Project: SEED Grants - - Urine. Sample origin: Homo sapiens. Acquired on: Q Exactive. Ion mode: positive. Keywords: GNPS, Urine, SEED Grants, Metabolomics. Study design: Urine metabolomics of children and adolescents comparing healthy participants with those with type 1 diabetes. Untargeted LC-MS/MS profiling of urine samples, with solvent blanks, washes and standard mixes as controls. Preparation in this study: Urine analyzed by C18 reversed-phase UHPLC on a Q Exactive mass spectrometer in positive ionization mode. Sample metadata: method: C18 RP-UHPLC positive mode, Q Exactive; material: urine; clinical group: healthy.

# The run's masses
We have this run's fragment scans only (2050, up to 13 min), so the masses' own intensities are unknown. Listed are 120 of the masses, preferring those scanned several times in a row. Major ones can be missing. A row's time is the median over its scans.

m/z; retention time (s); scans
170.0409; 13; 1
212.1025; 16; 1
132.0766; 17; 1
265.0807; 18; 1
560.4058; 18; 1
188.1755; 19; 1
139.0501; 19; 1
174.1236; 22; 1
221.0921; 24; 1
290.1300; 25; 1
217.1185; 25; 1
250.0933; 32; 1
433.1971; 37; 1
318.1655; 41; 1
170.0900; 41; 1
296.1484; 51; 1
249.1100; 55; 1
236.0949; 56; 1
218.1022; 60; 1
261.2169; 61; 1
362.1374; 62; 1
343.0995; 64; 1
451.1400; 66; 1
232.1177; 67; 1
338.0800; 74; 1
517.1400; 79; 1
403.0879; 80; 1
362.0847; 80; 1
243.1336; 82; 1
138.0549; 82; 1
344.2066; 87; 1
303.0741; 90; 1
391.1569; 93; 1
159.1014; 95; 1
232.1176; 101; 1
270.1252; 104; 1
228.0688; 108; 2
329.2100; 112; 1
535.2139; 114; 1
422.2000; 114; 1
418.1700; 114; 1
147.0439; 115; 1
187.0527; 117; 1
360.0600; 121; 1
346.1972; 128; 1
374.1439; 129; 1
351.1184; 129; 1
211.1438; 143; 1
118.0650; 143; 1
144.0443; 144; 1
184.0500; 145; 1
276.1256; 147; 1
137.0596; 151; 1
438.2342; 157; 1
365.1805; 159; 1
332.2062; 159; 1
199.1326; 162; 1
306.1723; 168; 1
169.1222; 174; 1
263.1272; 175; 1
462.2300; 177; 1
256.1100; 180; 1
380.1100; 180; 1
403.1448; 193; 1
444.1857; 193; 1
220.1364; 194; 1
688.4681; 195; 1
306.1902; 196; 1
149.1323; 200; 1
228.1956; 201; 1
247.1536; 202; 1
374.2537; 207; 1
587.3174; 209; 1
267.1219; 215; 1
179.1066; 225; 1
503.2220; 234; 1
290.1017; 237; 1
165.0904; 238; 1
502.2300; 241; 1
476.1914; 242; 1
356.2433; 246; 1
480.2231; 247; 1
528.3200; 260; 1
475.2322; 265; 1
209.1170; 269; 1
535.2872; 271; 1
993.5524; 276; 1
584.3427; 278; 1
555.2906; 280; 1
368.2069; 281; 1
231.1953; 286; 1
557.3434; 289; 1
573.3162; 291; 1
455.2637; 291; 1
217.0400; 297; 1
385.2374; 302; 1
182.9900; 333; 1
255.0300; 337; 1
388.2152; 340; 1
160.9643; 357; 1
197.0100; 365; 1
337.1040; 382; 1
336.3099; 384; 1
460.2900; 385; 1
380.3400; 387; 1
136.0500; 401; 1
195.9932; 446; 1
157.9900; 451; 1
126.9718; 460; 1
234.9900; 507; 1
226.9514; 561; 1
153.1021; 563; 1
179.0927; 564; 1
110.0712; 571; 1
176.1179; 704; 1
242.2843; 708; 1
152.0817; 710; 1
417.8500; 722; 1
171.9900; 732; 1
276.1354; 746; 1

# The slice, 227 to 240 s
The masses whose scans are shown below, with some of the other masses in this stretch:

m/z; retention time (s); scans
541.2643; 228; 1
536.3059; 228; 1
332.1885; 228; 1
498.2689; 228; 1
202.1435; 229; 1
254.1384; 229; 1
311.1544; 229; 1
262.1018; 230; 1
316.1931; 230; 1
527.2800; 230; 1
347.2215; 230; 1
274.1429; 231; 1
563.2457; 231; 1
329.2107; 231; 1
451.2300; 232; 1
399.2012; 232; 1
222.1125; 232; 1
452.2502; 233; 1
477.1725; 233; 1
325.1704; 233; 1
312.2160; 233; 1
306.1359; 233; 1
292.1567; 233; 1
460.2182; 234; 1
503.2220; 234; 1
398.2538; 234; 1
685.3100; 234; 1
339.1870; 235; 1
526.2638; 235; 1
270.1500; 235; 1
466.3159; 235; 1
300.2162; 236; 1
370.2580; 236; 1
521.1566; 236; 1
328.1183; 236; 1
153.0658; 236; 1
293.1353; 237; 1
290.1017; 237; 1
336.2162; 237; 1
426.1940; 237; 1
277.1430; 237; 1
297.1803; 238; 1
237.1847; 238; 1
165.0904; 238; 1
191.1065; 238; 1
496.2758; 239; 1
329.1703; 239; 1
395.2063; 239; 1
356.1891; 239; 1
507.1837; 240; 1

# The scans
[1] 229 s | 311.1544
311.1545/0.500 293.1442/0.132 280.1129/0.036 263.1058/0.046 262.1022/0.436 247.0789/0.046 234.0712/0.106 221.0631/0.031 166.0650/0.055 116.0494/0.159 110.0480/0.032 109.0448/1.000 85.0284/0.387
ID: N-desmethyl-citalopram, CNCCCC1(c2ccc(F)cc2)OCc2cc(C#N)ccc21; C19H19FN2O, [M+H]+. No standard was run. Likely class: Benzene and substituted derivatives.
Assigned peaks: 311.1545: precursor; 293.1442: C19H18FN2+ loss of H2O; 262.1022: C18H13FN+; 234.0712: C16H9FN+; 166.0650: C12H8N+; 116.0494: C8H6N+; 109.0448: C7H6F+ fluorobenzyl
Chance of each structure for C19H19FN2O [M+H]+: N-desmethyl-citalopram, CNCCCC1(c2ccc(F)cc2)OCc2cc(C#N)ccc21 0.94; something else 0.06

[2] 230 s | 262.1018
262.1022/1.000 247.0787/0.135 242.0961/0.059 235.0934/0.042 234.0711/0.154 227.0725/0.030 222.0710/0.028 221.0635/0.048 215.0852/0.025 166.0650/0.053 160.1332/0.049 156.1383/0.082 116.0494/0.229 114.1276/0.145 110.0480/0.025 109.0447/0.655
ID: Mass differences fit C2H4 to 234.0711. Small ions: 116.0494 C8H6N+. No formula scored well. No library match.

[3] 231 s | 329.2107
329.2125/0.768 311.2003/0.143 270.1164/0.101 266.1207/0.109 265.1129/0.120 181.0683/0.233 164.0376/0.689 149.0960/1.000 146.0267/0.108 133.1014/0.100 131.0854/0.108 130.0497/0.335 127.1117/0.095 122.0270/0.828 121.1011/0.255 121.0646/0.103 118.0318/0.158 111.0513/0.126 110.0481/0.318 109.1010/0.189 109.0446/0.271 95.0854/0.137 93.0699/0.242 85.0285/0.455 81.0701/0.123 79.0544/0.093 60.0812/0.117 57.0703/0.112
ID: The ion is C21H29O3+. This scan alone may not settle the call.

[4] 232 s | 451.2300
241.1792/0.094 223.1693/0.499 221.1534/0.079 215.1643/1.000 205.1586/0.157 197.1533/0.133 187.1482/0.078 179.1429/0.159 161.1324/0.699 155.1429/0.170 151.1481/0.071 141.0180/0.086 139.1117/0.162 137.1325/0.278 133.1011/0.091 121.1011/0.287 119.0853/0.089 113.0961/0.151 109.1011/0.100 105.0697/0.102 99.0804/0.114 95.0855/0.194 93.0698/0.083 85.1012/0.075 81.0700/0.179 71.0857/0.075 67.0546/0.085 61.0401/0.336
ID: Small ions: 161.1324 C12H17+, 155.1429 C10H19O+, 151.1481 C11H19+, 139.1117 C9H15O+, 137.1325 C10H17+, 133.1011 C10H13+, 121.1011 C9H13+, 119.0853 C9H11+, 113.0961 C7H13O+, 109.1011 C8H13+, 105.0697 C8H9+, 99.0804 C6H11O+, 95.0855 C7H11+, 93.0698 C7H9+, 85.1012 C6H13+, 81.0700 C6H9+, 71.0857 C5H11+, 67.0546 C5H7+. Formula candidates: C22H36NaO8+ 0.15; C24H35O8+ 0.14. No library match.

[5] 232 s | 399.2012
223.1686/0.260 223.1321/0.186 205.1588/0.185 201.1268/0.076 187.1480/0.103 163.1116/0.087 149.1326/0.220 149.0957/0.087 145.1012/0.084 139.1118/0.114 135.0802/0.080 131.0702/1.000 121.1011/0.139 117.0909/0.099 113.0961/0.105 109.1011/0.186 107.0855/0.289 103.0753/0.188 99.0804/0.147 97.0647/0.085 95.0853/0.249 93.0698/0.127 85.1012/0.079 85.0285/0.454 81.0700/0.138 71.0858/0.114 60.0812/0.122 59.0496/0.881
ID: Ion C20H31O8+, likely [M+H]+ of C20H30O8; structure open.
Assigned peaks: 223.1686: C14H23O2+; 223.1321: C13H19O3+; 205.1588: C14H21O+; 201.1268: C14H17O+; 187.1480: C14H19+; 163.1116: C11H15O+; 149.1326: C11H17+; 149.0957: C10H13O+; 145.1012: C11H13+; 139.1118: C9H15O+; 135.0802: C9H11O+; 131.0702: C6H11O3+; 121.1011: C9H13+; 117.0909: C6H13O2+; 113.0961: C7H13O+; 109.1011: C8H13+; 107.0855: C8H11+; 103.0753: C5H11O2+; 99.0804: C6H11O+; 97.0647: C6H9O+; 95.0853: C7H11+; 93.0698: C7H9+; 85.1012: C6H13+; 85.0285: C4H5O2+; 81.0700: C6H9+; 71.0858: C5H11+; 59.0496: C3H7O+

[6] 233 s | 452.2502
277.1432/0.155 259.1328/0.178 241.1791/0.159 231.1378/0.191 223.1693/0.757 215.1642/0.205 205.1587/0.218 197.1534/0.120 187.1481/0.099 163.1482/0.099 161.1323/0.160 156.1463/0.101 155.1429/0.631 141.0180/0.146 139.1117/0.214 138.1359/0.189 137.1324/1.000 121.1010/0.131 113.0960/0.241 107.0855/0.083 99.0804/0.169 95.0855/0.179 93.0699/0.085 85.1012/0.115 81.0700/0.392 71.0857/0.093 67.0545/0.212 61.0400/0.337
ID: Ion C20H38NO10+, likely [M+NH4]+ of C20H34O10; structure open. This scan alone may not settle the call.
Assigned peaks: 241.1791: C14H25O3+; 231.1378: C15H19O2+; 223.1693: C14H23O2+; 215.1642: C12H23O3+; 205.1587: C14H21O+; 197.1534: C12H21O2+; 187.1481: C14H19+; 163.1482: C12H19+; 161.1323: C12H17+; 155.1429: C10H19O+; 141.0180: C6H5O4+; 139.1117: C9H15O+; 137.1324: C10H17+; 121.1010: C9H13+; 113.0960: C7H13O+; 107.0855: C8H11+; 99.0804: C6H11O+; 95.0855: C7H11+; 93.0699: C7H9+; 85.1012: C6H13+; 81.0700: C6H9+; 71.0857: C5H11+; 67.0545: C5H7+

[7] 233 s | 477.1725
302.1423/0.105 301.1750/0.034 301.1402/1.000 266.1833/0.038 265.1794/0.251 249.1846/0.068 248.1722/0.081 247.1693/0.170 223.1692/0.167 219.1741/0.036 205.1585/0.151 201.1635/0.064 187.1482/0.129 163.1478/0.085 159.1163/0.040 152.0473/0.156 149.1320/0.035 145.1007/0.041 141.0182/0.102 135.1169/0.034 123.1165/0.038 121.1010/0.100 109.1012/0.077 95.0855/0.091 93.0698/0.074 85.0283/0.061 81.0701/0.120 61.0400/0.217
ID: Ion C22H30NaO10+, likely [M+Na]+ of C22H30O10; structure open.
Assigned peaks: 301.1402: C16H22NaO4+; 265.1794: C16H25O3+; 249.1846: C16H25O2+; 247.1693: C16H23O2+; 223.1692: C14H23O2+; 205.1585: C14H21O+; 201.1635: C15H21+; 187.1482: C14H19+; 163.1478: C12H19+; 159.1163: C12H15+; 152.0473: C8H8O3+•; 145.1007: C11H13+; 141.0182: C6H5O4+; 121.1010: C9H13+; 109.1012: C8H13+; 95.0855: C7H11+; 93.0698: C7H9+; 85.0283: C4H5O2+; 81.0701: C6H9+

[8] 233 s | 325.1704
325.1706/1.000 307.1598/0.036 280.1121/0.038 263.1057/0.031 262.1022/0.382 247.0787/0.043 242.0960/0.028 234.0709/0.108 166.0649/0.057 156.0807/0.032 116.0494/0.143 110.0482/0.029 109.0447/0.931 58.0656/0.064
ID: [M+H]+, C20H21FN2O, C(CCN(C)C)C1(c2ccc(F)cc2)OCc2cc(C#N)ccc21, Citalopram [level 2]. Class: Benzenoids > Benzene and substituted derivatives.
Assigned peaks: 325.1706: precursor; 307.1598: C20H20FN2+ loss of H2O; 280.1121: C18H15FNO+ loss of C2H7N; 262.1022: C18H13FN+; 166.0649: C12H8N+; 156.0807: C11H10N+; 116.0494: C8H6N+; 109.0447: C7H6F+ fluorobenzyl; 58.0656: C3H8N+ dimethyliminium

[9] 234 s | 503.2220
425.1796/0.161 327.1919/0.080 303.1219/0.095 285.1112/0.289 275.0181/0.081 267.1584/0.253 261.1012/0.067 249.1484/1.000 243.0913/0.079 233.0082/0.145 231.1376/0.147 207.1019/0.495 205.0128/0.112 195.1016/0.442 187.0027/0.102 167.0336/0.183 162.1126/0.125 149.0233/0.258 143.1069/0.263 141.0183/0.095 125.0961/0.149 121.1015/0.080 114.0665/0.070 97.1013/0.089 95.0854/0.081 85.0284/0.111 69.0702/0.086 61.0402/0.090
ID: Ion formula probably C25H36NaO9+. This scan alone may not settle the call.
Assigned peaks: 327.1919: C19H28NaO3+; 303.1219: C17H19O5+; 285.1112: C17H17O4+; 275.0181: C13H7O7+; 267.1584: C15H23O4+; 249.1484: C15H21O3+; 231.1376: C15H19O2+; 207.1019: C12H15O3+; 195.1016: C11H15O3+; 167.0336: C8H7O4+; 149.0233: C8H5O3+; 143.1069: C8H15O2+; 141.0183: C6H5O4+; 125.0961: C8H13O+; 121.1015: C9H13+; 97.1013: C7H13+; 95.0854: C7H11+; 85.0284: C4H5O2+; 69.0702: C5H9+

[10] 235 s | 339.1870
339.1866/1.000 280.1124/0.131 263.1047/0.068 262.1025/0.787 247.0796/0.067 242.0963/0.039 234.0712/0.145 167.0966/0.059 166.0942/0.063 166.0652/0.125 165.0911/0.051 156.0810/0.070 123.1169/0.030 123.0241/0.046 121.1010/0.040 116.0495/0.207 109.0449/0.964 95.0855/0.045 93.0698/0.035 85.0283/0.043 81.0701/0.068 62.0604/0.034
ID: Tentatively CCN(C)CCCC1(c2ccc(F)cc2)OCc2cc(C#N)ccc21 or a related isomer (C21H23FN2O, [M+H]+). Likely class: Benzene and substituted derivatives.
Assigned peaks: 339.1866: precursor; 280.1124: C18H15FNO+ loss of C3H9N; 262.1025: C18H13FN+; 242.0963: C15H13FNO+ loss of C6H11N; 123.0241: C7H4FO+; 121.1010: C9H13+; 116.0495: C8H6N+; 109.0449: C7H6F+; 95.0855: C7H11+; 81.0701: C6H9+
Chance of each structure: CCN(C)CCCC1(c2ccc(F)cc2)OCc2cc(C#N)ccc21 as [M+H]+ 0.13; C[N+](C)(C)CCCC1(c2ccc(F)cc2)OCc2cc(C#N)ccc21 as [M]+ 0.07; something else 0.80

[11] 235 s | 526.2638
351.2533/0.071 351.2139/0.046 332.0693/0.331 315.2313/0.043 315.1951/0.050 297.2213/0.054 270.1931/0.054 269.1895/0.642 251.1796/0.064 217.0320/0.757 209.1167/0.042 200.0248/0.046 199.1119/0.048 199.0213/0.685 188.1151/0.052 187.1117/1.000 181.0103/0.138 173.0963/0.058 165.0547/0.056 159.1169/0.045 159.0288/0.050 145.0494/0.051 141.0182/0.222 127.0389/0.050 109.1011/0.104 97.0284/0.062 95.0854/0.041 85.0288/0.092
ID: Small ions: 127.0389 C6H7O3+, 109.1011 C8H13+, 97.0284 C5H5O2+, 85.0288 C4H5O2+. No formula scored well. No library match.

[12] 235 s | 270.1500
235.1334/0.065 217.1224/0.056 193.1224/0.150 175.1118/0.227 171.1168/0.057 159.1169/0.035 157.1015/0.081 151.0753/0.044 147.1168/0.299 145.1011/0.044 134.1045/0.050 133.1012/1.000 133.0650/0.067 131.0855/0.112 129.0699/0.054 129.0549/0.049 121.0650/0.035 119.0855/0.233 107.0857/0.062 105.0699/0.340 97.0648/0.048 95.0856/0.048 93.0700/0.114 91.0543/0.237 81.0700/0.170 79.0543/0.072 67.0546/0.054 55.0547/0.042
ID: Ion formula probably C17H20NO2+. This ion alone may not settle the call.
Assigned peaks: 217.1224: C14H17O2+ loss of C3H3N; 193.1224: C12H17O2+ loss of C5H3N; 175.1118: C12H15O+ loss of C5H5NO; 171.1168: C13H15+ loss of C4H5NO2; 157.1015: C12H13+; 151.0753: C9H11O2+; 147.1168: C11H15+; 145.1011: C11H13+; 133.1012: C10H13+; 133.0650: C9H9O+; 131.0855: C10H11+; 129.0699: C10H9+; 119.0855: C9H11+; 107.0857: C8H11+; 105.0699: C8H9+; 97.0648: C6H9O+; 95.0856: C7H11+; 93.0700: C7H9+; 91.0543: C7H7+; 81.0700: C6H9+; 79.0543: C6H7+; 67.0546: C5H7+; 55.0547: C4H7+

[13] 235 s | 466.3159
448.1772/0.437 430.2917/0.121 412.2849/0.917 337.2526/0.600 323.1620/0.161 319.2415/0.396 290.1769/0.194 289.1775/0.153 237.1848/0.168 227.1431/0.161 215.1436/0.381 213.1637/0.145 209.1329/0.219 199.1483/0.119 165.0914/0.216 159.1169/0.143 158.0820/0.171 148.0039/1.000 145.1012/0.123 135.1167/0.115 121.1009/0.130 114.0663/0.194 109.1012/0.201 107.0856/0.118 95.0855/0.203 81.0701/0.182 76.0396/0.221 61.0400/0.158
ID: The ion is C26H44NO6+. Likely class: Steroids and steroid derivatives.
Assigned peaks: 412.2849: C26H38NO3+ loss of 3 H2O; 337.2526: C24H33O+; 319.2415: C24H31+; 237.1848: C15H25O2+; 227.1431: C16H19O+; 215.1436: C15H19O+; 213.1637: C16H21+; 209.1329: C16H17+; 199.1483: C15H19+; 165.0914: C10H13O2+; 159.1169: C12H15+; 158.0820: C7H12NO3+; 145.1012: C11H13+; 135.1167: C10H15+; 121.1009: C9H13+; 109.1012: C8H13+; 107.0856: C8H11+; 95.0855: C7H11+; 81.0701: C6H9+; 76.0396: C2H6NO2+

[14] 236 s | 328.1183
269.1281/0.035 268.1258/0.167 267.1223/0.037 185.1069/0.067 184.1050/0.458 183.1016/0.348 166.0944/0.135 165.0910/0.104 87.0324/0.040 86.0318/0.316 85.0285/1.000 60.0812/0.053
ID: Ion C13H23NNaO5S+, likely [M+Na]+ of C13H23NO5S; structure open. Likely class: Carboxylic acids and derivatives. This ion alone may not settle the call.
Assigned peaks: 183.1016: C10H15O3+; 165.0910: C10H13O2+; 85.0285: C4H5O2+; 60.0812: C3H10N+

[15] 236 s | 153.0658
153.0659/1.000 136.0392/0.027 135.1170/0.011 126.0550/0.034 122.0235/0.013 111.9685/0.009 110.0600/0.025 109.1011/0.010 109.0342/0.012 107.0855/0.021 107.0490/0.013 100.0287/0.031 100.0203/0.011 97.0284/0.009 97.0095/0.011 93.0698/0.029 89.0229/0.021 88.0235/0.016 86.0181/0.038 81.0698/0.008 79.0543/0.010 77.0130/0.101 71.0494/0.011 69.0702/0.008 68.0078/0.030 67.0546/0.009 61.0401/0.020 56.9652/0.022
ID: Likely N1-Methyl-2-pyridone-5-carboxamide, Cn1cc(C(N)=O)ccc1=O (C7H8N2O2, [M+H]+).

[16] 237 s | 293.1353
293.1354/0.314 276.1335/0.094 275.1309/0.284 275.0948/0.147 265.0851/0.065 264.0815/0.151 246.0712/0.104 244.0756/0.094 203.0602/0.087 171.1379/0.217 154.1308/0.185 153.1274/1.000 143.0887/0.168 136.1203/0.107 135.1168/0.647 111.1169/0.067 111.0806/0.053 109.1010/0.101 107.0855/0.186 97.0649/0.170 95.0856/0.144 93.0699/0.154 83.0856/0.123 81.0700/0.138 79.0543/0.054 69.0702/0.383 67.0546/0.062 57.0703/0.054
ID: Ion formula probably C14H22NaO5+. This ion alone may not settle the call.
Assigned peaks: 293.1354: precursor; 171.1379: C10H19O2+; 153.1274: C10H17O+; 135.1168: C10H15+; 111.1169: C8H15+; 111.0806: C7H11O+; 109.1010: C8H13+; 107.0855: C8H11+; 97.0649: C6H9O+; 95.0856: C7H11+; 93.0699: C7H9+; 83.0856: C6H11+; 81.0700: C6H9+; 79.0543: C6H7+; 69.0702: C5H9+; 67.0546: C5H7+; 57.0703: C4H9+

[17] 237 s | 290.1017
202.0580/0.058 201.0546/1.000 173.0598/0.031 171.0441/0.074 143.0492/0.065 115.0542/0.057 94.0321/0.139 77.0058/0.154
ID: Ion formula probably C15H16NO5+. Likely class: Carboxylic acids and derivatives.
Assigned peaks: 201.0546: C12H9O3+ loss of C3H7NO2; 171.0441: C11H7O2+; 143.0492: C10H7O+; 115.0542: C9H7+

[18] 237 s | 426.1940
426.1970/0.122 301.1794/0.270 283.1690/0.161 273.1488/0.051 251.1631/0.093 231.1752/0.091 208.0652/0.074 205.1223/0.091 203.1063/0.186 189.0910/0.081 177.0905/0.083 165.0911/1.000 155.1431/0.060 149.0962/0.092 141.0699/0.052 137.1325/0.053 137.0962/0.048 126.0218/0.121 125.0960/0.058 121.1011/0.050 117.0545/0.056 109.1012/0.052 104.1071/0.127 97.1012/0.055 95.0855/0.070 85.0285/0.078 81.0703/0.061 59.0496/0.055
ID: Ion C21H32NO6S+, likely [M+H]+ of C21H31NO6S; structure open.
Assigned peaks: 426.1970: precursor; 301.1794: C19H25O3+; 283.1690: C19H23O2+; 273.1488: C17H21O3+; 251.1631: C15H23O3+; 231.1752: C16H23O+; 205.1223: C13H17O2+; 203.1063: C13H15O2+; 189.0910: C12H13O2+; 177.0905: C11H13O2+; 165.0911: C10H13O2+; 155.1431: C10H19O+; 149.0962: C10H13O+; 141.0699: C11H9+; 137.1325: C10H17+; 137.0962: C9H13O+; 126.0218: C2H8NO3S+; 125.0960: C8H13O+; 121.1011: C9H13+; 117.0545: C5H9O3+; 109.1012: C8H13+; 104.1071: C5H14NO+; 97.1012: C7H13+; 95.0855: C7H11+; 85.0285: C4H5O2+; 81.0703: C6H9+; 59.0496: C3H7O+

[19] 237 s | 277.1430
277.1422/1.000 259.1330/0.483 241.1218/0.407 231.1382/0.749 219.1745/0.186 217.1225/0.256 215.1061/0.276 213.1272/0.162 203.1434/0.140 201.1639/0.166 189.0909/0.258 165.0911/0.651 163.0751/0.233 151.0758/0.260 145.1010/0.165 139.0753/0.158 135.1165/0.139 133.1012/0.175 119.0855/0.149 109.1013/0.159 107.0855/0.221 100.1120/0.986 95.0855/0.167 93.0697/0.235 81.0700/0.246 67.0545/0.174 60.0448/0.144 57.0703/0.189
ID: The ion is C16H21O4+.
Assigned peaks: 277.1422: precursor; 259.1330: C16H19O3+ loss of H2O; 241.1218: C16H17O2+ loss of 2 H2O; 231.1382: C15H19O2+ loss of CH2O2; 217.1225: C14H17O2+ loss of C2H4O2; 215.1061: C14H15O2+ loss of C2H6O2; 213.1272: C15H17O+ loss of CH2O2 + H2O; 203.1434: C14H19O+ loss of C2H2O3; 189.0909: C12H13O2+ loss of C4H8O2; 165.0911: C10H13O2+; 163.0751: C10H11O2+; 151.0758: C9H11O2+; 145.1010: C11H13+; 139.0753: C8H11O2+; 135.1165: C10H15+; 133.1012: C10H13+; 119.0855: C9H11+; 109.1013: C8H13+; 107.0855: C8H11+; 95.0855: C7H11+; 93.0697: C7H9+; 81.0700: C6H9+; 67.0545: C5H7+; 57.0703: C4H9+
Chance of each structure: CC(=CCC1=C(C)C(=O)C(C)=C(C)C1=O)CCC(=O)O as [M+H]+ 0.27; CC1=C(C)C(=O)C(CCC2(C)CCC(=O)O2)=C(C)C1=O as [M+H]+ 0.15; Tocopheronic acid, CC1=C(C)C(=O)C(CCC(C)(O)CCC(=O)O)=C(C)C1=O as [M+H-H2O]+ 0.13; something else 0.45

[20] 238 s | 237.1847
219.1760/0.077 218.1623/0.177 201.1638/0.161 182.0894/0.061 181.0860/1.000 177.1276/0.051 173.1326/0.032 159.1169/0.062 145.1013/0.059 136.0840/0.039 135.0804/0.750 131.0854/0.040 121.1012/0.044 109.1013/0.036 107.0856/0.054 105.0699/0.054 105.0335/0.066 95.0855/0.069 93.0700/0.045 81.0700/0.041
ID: Ion C15H25O2+, likely [M+H]+ of C15H24O2; structure open. Some main peaks are unassigned, so the spectrum may be mixed.

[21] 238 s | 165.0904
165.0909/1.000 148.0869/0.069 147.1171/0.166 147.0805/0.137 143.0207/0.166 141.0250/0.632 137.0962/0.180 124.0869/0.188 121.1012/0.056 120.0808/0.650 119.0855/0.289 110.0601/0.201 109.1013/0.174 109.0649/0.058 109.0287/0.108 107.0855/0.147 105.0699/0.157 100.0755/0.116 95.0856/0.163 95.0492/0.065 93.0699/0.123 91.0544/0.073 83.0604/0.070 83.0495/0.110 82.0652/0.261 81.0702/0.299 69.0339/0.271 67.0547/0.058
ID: Mass differences fit H2O to 147.0805, CO to 137.0962, CH2O2 to 119.0855, C2H4O2 to 105.0699. Small ions: 148.0869 C8H10N3+, 137.0962 C9H13O+, 124.0869 C6H10N3+, 121.1012 C9H13+, 120.0808 C8H10N+, 119.0855 C9H11+, 110.0601 C6H8NO+, 109.1013 C8H13+, 109.0649 C7H9O+, 109.0287 C6H5O2+, 107.0855 C8H11+, 105.0699 C8H9+, 95.0856 C7H11+, 95.0492 C6H7O+, 93.0699 C7H9+, 91.0544 C7H7+, 83.0495 C5H7O+, 81.0702 C6H9+, 69.0339 C4H5O+, 67.0547 C5H7+. No formula scored well. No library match.

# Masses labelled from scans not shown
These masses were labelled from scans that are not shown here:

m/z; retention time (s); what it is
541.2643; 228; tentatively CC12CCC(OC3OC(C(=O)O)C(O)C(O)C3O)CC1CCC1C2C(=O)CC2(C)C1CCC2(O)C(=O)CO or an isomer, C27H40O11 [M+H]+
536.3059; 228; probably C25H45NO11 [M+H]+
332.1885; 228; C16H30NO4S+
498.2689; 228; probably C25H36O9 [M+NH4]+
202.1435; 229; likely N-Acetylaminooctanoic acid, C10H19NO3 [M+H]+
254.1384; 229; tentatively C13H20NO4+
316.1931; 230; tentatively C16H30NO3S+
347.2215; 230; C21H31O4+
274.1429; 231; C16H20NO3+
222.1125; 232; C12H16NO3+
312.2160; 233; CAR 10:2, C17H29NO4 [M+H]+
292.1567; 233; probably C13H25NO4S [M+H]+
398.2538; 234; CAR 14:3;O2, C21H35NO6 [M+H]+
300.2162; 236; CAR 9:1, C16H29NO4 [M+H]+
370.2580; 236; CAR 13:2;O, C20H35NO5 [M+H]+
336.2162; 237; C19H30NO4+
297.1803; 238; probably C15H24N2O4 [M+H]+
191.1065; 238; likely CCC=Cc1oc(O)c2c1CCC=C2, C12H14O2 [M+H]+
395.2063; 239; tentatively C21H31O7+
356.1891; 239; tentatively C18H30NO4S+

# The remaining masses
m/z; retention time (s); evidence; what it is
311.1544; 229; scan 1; N-desmethyl-citalopram, C19H19FN2O [M+H]+
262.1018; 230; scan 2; unknown
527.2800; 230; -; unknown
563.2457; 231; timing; probably [M+Na]+ of the molecule that gives 541.2643 (C27H40O11)
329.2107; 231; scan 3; probably C21H29O3+
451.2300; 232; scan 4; unknown
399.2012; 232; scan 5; probably C20H30O8 [M+H]+
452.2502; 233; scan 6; probably C20H34O10 [M+NH4]+
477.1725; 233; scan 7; probably C22H30O10 [M+Na]+
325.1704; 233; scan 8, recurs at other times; putatively Citalopram, C20H21FN2O [M+H]+ (perhaps background, or a peak's tail)
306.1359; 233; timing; probably [M+H]+ of the molecule that gives 328.1183 (C13H23NO5S)
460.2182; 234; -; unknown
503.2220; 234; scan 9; tentatively C25H36NaO9+
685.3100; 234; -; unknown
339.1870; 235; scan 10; tentatively CCN(C)CCCC1(c2ccc(F)cc2)OCc2cc(C#N)ccc21 or an isomer, C21H23FN2O [M+H]+
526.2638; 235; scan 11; unknown
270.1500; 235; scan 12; tentatively C17H20NO2+
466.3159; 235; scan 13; C26H44NO6+
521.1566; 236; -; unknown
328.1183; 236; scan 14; probably C13H23NO5S [M+Na]+
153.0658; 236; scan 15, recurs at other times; likely N1-Methyl-2-pyridone-5-carboxamide, C7H8N2O2 [M+H]+ (perhaps background, or a peak's tail)
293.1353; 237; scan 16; tentatively C14H22NaO5+
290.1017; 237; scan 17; tentatively C15H16NO5+
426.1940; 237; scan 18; probably C21H31NO6S [M+H]+
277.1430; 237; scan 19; C16H21O4+
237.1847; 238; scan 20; probably C15H24O2 [M+H]+ (the spectrum may be mixed)
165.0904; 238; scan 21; unknown
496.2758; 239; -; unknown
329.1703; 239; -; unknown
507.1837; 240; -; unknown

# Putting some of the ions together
- At 228 s, 2 masses probably come from one molecule, tentatively CC12CCC(OC3OC(C(=O)O)C(O)C(O)C3O)CC1CCC1C2C(=O)CC2(C)C1CCC2(O)C(=O)CO or an isomer (C27H40O11): 541.2643 [M+H]+ and 563.2457 [M+Na]+.
- At 236 s, 2 masses probably come from one molecule, C13H23NO5S: 328.1183 [M+Na]+ and 306.1359 [M+H]+.